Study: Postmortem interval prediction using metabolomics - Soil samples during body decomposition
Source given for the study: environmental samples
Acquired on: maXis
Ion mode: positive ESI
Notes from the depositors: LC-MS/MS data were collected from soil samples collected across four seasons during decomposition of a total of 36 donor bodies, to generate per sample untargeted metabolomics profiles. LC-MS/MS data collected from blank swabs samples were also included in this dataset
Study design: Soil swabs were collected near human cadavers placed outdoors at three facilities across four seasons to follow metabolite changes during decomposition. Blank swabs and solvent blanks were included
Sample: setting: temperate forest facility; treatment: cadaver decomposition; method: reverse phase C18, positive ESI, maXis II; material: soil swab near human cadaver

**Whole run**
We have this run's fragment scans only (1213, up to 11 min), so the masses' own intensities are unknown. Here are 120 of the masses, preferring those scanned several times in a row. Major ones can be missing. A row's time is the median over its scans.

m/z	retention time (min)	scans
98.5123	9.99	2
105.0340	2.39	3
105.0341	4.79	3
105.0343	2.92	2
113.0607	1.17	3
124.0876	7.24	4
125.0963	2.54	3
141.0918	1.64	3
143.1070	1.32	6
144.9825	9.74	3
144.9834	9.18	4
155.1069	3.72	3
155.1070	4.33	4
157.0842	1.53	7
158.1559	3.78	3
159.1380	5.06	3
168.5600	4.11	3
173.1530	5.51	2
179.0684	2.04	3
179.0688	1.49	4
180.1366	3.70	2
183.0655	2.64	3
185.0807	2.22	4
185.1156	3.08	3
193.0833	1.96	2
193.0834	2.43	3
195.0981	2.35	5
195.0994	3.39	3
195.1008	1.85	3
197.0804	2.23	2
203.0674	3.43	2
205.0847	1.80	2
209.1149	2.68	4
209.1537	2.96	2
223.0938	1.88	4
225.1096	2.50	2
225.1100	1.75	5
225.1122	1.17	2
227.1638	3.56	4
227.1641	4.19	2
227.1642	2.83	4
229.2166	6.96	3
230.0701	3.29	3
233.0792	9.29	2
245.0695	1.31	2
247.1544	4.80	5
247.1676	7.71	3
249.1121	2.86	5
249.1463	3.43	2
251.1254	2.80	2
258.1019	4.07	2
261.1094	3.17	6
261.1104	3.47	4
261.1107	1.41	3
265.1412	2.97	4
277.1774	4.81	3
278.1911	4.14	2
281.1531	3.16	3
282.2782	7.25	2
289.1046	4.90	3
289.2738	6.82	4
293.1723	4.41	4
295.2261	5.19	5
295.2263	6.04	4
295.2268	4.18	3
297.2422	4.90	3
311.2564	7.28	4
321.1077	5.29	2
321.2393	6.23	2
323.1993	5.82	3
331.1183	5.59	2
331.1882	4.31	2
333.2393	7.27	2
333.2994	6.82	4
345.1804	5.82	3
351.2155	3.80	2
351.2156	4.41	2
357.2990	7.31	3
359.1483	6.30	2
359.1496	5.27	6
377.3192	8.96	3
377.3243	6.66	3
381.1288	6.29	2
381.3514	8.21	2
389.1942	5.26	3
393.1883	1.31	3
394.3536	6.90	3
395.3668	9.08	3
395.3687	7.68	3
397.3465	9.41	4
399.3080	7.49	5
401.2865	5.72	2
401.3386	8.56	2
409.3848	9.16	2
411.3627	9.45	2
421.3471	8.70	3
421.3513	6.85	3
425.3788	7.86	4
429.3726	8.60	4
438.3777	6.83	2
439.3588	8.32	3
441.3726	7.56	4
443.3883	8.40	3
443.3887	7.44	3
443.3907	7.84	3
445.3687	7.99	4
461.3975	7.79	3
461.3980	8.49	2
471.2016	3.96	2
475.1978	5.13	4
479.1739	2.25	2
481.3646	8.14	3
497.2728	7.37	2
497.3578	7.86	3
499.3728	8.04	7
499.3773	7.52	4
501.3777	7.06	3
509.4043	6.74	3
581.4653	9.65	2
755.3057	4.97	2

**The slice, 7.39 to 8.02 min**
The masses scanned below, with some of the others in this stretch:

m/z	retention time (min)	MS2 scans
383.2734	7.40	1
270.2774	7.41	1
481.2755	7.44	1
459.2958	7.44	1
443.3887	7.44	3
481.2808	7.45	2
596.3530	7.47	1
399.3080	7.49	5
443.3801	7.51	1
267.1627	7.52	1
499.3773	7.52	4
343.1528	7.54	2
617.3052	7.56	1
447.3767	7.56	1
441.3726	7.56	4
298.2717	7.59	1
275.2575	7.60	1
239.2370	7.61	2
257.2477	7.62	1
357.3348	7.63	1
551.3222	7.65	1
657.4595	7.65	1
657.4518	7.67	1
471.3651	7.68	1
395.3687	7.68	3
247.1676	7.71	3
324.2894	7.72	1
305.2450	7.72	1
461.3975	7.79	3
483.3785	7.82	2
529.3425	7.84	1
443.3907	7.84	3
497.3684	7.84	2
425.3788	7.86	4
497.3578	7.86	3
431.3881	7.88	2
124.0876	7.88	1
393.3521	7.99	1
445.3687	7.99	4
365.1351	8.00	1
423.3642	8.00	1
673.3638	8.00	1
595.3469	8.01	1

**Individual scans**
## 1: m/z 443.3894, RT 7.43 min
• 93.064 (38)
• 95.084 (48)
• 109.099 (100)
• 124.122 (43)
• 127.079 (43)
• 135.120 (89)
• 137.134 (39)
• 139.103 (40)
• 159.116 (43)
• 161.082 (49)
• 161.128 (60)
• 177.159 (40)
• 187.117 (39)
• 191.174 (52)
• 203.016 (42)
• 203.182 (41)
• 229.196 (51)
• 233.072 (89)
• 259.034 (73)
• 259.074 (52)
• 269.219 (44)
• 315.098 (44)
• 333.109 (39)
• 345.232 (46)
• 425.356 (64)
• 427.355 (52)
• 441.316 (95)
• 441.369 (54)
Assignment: Best ion formula, uncertain: C30H51O2+. Much of the strong signal is not assigned to this ion.

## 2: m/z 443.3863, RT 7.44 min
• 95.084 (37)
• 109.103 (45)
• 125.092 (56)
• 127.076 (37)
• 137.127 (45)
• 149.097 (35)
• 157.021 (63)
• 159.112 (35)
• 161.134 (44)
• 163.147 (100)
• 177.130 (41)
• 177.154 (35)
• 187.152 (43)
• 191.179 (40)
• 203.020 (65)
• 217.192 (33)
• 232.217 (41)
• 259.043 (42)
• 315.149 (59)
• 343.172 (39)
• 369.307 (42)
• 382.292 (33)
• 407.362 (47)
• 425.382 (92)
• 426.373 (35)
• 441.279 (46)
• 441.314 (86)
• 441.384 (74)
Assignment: Best ion formula, uncertain: C30H51O2+.

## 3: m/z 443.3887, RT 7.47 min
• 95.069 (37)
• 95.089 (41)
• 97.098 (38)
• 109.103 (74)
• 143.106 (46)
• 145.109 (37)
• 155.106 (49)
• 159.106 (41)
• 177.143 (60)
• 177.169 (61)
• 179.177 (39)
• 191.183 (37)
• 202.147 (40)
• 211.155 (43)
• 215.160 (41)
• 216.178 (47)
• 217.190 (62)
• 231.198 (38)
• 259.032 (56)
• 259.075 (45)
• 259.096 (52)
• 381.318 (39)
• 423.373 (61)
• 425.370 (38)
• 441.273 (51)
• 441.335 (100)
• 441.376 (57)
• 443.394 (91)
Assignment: Best ion formula, uncertain: C30H51O2+. This scan alone may not settle the call. Much of the strong signal is not assigned to this ion.

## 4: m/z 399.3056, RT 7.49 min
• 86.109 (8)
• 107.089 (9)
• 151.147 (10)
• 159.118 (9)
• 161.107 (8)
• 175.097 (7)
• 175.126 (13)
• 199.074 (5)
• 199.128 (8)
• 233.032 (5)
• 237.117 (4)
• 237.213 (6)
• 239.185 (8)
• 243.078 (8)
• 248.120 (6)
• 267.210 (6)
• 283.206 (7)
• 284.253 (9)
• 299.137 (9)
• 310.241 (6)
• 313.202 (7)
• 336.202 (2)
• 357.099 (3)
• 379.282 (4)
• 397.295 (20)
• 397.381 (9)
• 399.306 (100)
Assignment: Best ion formula, uncertain: C23H43O5+. This scan alone may not settle the call.

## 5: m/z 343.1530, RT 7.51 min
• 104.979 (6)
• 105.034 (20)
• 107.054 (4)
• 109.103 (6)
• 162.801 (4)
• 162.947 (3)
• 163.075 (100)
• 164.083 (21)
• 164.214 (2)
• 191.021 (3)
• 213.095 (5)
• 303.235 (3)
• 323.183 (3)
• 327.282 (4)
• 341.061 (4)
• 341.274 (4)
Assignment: Likely Di(propylene glycol) dibenzoate, CC(COCC(C)OC(=O)c1ccccc1)OC(=O)c1ccccc1 (C20H22O5, [M+H]+). This scan alone may not settle the call.
Assigned peaks: 105.034 C7H5O+ benzoyl | 109.103 C8H13+ | 163.075 C10H11O2+ (piece *CC(C)OC(=O)c1ccccc1)
Structure candidates for C20H22O5 [M+H]+, most likely first: Di(propylene glycol) dibenzoate, CC(COCC(C)OC(=O)c1ccccc1)OC(=O)c1ccccc1 (0.76) | 2-(2-benzoyloxypropoxy)propyl benzoate, CC(COC(=O)c1ccccc1)OCC(C)OC(=O)c1ccccc1 (0.05) | 3-(3-benzoyloxypropoxy)propyl benzoate, O=C(OCCCOCCCOC(=O)c1ccccc1)c1ccccc1 (0.04) | something else (0.15)

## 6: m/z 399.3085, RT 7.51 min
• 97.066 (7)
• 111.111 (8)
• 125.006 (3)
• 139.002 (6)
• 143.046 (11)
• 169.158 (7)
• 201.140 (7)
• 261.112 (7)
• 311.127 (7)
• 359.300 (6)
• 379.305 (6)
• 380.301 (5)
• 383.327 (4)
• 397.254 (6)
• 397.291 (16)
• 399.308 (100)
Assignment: Best ion formula, uncertain: C23H43O5+. This scan alone may not settle the call.

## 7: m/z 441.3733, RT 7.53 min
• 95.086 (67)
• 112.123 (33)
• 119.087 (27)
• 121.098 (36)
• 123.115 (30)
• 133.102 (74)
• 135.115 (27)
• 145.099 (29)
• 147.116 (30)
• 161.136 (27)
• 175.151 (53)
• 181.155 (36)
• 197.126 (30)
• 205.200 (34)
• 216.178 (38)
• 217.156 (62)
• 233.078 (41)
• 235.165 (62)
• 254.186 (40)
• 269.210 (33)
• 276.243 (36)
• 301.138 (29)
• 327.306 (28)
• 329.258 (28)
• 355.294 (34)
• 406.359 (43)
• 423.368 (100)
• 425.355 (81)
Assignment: Best ion formula, uncertain: C30H49O2+. Much of the strong signal is not assigned to this ion.

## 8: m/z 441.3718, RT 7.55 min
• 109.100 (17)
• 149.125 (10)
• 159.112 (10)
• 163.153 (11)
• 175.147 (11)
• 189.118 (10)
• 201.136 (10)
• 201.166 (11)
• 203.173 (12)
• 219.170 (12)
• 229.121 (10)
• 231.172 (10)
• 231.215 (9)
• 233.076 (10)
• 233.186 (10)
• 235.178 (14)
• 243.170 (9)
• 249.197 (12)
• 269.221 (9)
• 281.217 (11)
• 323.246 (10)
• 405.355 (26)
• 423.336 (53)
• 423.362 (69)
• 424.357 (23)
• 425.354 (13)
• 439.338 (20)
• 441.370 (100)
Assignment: Best ion formula, uncertain: C30H49O2+.

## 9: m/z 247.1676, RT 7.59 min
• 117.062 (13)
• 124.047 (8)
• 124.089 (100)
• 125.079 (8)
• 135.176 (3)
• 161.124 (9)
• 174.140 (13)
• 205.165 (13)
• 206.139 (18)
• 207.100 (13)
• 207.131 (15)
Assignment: Best ion formula, uncertain: C12H19N6+. This scan alone may not settle the call. Much of the strong signal is not assigned to this ion.

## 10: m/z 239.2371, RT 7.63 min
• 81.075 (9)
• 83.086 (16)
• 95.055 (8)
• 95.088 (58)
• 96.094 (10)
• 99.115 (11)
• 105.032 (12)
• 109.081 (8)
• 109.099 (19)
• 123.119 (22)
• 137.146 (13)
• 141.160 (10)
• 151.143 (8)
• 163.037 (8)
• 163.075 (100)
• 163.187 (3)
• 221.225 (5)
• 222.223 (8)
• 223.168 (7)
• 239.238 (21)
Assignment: The ion is C16H31O+. This scan alone may not settle the call. Much of the strong signal is not assigned to this ion.

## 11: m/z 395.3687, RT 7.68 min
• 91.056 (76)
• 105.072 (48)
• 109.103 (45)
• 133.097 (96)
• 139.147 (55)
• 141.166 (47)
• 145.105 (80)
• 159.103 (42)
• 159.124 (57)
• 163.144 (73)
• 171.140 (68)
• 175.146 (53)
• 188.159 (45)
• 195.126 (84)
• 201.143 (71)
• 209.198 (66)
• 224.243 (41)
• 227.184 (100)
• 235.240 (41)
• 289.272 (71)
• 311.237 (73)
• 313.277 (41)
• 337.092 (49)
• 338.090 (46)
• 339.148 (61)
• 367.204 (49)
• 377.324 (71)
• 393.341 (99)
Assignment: Fragments with one fitting formula: 139.147 C10H19+, 109.103 C8H13+. No formula scored well. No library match.

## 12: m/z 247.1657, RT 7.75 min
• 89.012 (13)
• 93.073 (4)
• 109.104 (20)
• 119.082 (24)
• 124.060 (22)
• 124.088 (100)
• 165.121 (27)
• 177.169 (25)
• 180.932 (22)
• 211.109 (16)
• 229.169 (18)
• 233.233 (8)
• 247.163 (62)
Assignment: The ion at 124.088 would be the monomer if this is a proton-bound dimer. Candidate ion formulas, none certain: C11H23N2O4+ 0.10. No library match.

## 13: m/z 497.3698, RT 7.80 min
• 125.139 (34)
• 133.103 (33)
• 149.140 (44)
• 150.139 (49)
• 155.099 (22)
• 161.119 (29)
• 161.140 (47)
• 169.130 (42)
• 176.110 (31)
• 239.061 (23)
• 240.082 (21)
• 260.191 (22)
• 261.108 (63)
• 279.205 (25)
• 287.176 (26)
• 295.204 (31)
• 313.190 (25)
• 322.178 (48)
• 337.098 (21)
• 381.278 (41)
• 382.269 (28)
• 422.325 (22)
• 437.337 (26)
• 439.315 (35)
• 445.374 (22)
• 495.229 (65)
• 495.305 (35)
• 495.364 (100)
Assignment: Fragments with one fitting formula: 161.140 C6H17N4O+, 149.140 C5H17N4O+. No formula scored well. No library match.

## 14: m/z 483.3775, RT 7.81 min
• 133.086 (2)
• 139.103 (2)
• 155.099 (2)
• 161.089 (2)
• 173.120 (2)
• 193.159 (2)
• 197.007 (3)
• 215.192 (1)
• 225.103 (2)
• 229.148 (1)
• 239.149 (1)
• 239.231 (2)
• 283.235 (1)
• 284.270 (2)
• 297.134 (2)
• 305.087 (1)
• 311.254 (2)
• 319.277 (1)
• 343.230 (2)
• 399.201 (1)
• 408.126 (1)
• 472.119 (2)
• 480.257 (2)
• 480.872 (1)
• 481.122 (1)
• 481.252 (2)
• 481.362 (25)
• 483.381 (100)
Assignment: Best ion formula, uncertain: C30H52NaO3+. This ion alone may not settle the call.

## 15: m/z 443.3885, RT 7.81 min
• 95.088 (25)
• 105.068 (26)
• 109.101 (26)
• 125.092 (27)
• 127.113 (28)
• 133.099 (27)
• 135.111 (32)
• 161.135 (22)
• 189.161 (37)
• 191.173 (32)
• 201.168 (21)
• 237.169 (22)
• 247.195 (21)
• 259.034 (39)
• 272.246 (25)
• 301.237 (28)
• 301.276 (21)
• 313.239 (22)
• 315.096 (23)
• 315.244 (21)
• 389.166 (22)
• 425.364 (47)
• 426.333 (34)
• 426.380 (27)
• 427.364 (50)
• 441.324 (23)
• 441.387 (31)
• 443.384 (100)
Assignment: Best ion formula, uncertain: C30H51O2+. This ion alone may not settle the call. Much of the strong signal is not assigned to this ion.

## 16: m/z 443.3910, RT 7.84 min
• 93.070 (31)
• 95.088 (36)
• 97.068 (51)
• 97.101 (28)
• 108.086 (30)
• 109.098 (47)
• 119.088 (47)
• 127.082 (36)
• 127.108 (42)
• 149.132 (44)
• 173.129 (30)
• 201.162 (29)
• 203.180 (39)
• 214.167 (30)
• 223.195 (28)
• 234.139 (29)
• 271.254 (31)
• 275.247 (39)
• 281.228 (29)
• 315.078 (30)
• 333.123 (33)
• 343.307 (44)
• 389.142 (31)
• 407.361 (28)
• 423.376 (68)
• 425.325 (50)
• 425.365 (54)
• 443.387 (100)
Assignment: Best ion formula, uncertain: C30H51O2+. This ion alone may not settle the call. Much of the strong signal is not assigned to this ion.

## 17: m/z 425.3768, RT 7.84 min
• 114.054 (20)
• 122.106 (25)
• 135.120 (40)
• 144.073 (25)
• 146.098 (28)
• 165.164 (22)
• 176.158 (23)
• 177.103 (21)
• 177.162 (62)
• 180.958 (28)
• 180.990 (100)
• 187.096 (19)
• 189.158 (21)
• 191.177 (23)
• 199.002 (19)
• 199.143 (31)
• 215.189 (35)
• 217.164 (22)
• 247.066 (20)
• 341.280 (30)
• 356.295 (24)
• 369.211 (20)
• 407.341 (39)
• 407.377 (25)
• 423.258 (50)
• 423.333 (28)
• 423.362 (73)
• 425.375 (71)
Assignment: Best ion formula, uncertain: C30H49O+. This scan alone may not settle the call. Much of the strong signal is not assigned to this ion.

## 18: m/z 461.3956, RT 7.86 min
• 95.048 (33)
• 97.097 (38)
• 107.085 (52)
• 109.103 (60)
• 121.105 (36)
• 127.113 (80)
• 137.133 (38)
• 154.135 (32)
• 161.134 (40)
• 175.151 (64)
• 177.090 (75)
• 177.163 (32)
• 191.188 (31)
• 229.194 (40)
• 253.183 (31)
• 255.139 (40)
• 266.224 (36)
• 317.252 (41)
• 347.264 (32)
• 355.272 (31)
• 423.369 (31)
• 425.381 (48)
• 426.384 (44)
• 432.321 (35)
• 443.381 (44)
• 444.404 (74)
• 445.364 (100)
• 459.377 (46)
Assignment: Best ion formula, uncertain: C30H53O3+. Much of the strong signal is not assigned to this ion.

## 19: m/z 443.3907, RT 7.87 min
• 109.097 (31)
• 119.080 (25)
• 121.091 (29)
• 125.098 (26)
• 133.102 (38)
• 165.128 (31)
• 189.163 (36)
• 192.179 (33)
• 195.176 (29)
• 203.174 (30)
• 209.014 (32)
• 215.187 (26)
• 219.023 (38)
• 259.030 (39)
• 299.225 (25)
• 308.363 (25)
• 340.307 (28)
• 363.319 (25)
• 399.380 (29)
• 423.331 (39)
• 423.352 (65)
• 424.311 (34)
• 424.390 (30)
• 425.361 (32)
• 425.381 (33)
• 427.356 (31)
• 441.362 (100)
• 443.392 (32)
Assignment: Best ion formula, uncertain: C30H51O2+. This ion alone may not settle the call.

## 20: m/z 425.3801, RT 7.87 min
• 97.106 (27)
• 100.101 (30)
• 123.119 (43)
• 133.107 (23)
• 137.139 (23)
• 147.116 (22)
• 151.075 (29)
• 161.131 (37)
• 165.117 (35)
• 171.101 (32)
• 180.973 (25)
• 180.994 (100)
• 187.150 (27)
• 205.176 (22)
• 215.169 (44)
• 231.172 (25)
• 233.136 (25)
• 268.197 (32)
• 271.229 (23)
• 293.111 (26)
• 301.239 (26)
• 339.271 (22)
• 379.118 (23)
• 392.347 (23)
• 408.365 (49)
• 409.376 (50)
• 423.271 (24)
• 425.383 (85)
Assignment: Best ion formula, uncertain: C30H49O+. This scan alone may not settle the call. Much of the strong signal is not assigned to this ion.

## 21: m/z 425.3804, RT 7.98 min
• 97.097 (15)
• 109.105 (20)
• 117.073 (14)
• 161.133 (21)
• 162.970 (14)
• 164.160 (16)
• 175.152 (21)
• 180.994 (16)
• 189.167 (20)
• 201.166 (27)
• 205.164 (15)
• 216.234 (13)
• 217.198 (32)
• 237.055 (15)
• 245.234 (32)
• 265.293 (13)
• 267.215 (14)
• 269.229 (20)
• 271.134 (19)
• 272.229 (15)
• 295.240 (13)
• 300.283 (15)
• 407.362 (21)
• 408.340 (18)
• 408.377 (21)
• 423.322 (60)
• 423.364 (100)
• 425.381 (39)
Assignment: Best ion formula, uncertain: C30H49O+. This scan alone may not settle the call. Much of the strong signal is not assigned to this ion.

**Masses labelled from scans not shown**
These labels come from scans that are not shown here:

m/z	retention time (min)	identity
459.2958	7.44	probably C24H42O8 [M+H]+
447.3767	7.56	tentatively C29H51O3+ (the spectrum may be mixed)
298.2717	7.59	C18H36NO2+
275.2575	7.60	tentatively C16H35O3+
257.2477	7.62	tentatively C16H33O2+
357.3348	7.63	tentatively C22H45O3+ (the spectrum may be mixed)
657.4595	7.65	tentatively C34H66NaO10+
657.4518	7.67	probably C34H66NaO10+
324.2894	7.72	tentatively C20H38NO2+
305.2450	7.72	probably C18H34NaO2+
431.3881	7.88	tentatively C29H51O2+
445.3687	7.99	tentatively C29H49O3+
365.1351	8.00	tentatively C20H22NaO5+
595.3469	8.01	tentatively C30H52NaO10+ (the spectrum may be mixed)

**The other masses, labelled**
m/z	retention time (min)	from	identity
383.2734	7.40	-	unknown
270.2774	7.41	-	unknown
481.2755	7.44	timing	probably [M+Na]+ of the molecule that gives 459.2958 (C24H42O8)
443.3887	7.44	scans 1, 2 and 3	tentatively C30H51O2+ (the spectrum may be mixed)
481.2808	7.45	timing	probably [M+Na]+ of the molecule that gives 459.2958 (C24H42O8)
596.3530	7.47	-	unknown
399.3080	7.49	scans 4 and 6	tentatively C23H43O5+
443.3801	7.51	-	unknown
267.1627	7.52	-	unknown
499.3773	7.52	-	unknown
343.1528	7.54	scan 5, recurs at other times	likely Di(propylene glycol) dibenzoate, C20H22O5 [M+H]+, usually a lab contaminant (perhaps background, or a peak's tail)
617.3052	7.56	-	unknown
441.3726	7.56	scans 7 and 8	tentatively C30H49O2+ (the spectrum may be mixed)
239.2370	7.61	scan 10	probably C16H31O+ (the spectrum may be mixed)
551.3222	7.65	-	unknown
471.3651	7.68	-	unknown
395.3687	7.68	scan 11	unknown
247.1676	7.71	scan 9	tentatively C12H19N6+ (the spectrum may be mixed)
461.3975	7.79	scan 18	tentatively C30H53O3+ (the spectrum may be mixed)
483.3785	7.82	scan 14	tentatively C30H52NaO3+
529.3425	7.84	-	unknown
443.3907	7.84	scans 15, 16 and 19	tentatively C30H51O2+ (the spectrum may be mixed)
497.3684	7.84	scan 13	unknown
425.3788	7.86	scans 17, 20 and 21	tentatively C30H49O+ (the spectrum may be mixed)
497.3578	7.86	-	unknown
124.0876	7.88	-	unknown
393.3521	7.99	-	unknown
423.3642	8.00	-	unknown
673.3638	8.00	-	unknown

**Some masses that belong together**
- At 7.44 min, 3 masses probably come from one molecule, C24H42O8: 459.2958 [M+H]+, 481.2755 [M+Na]+ and 481.2808 [M+Na]+.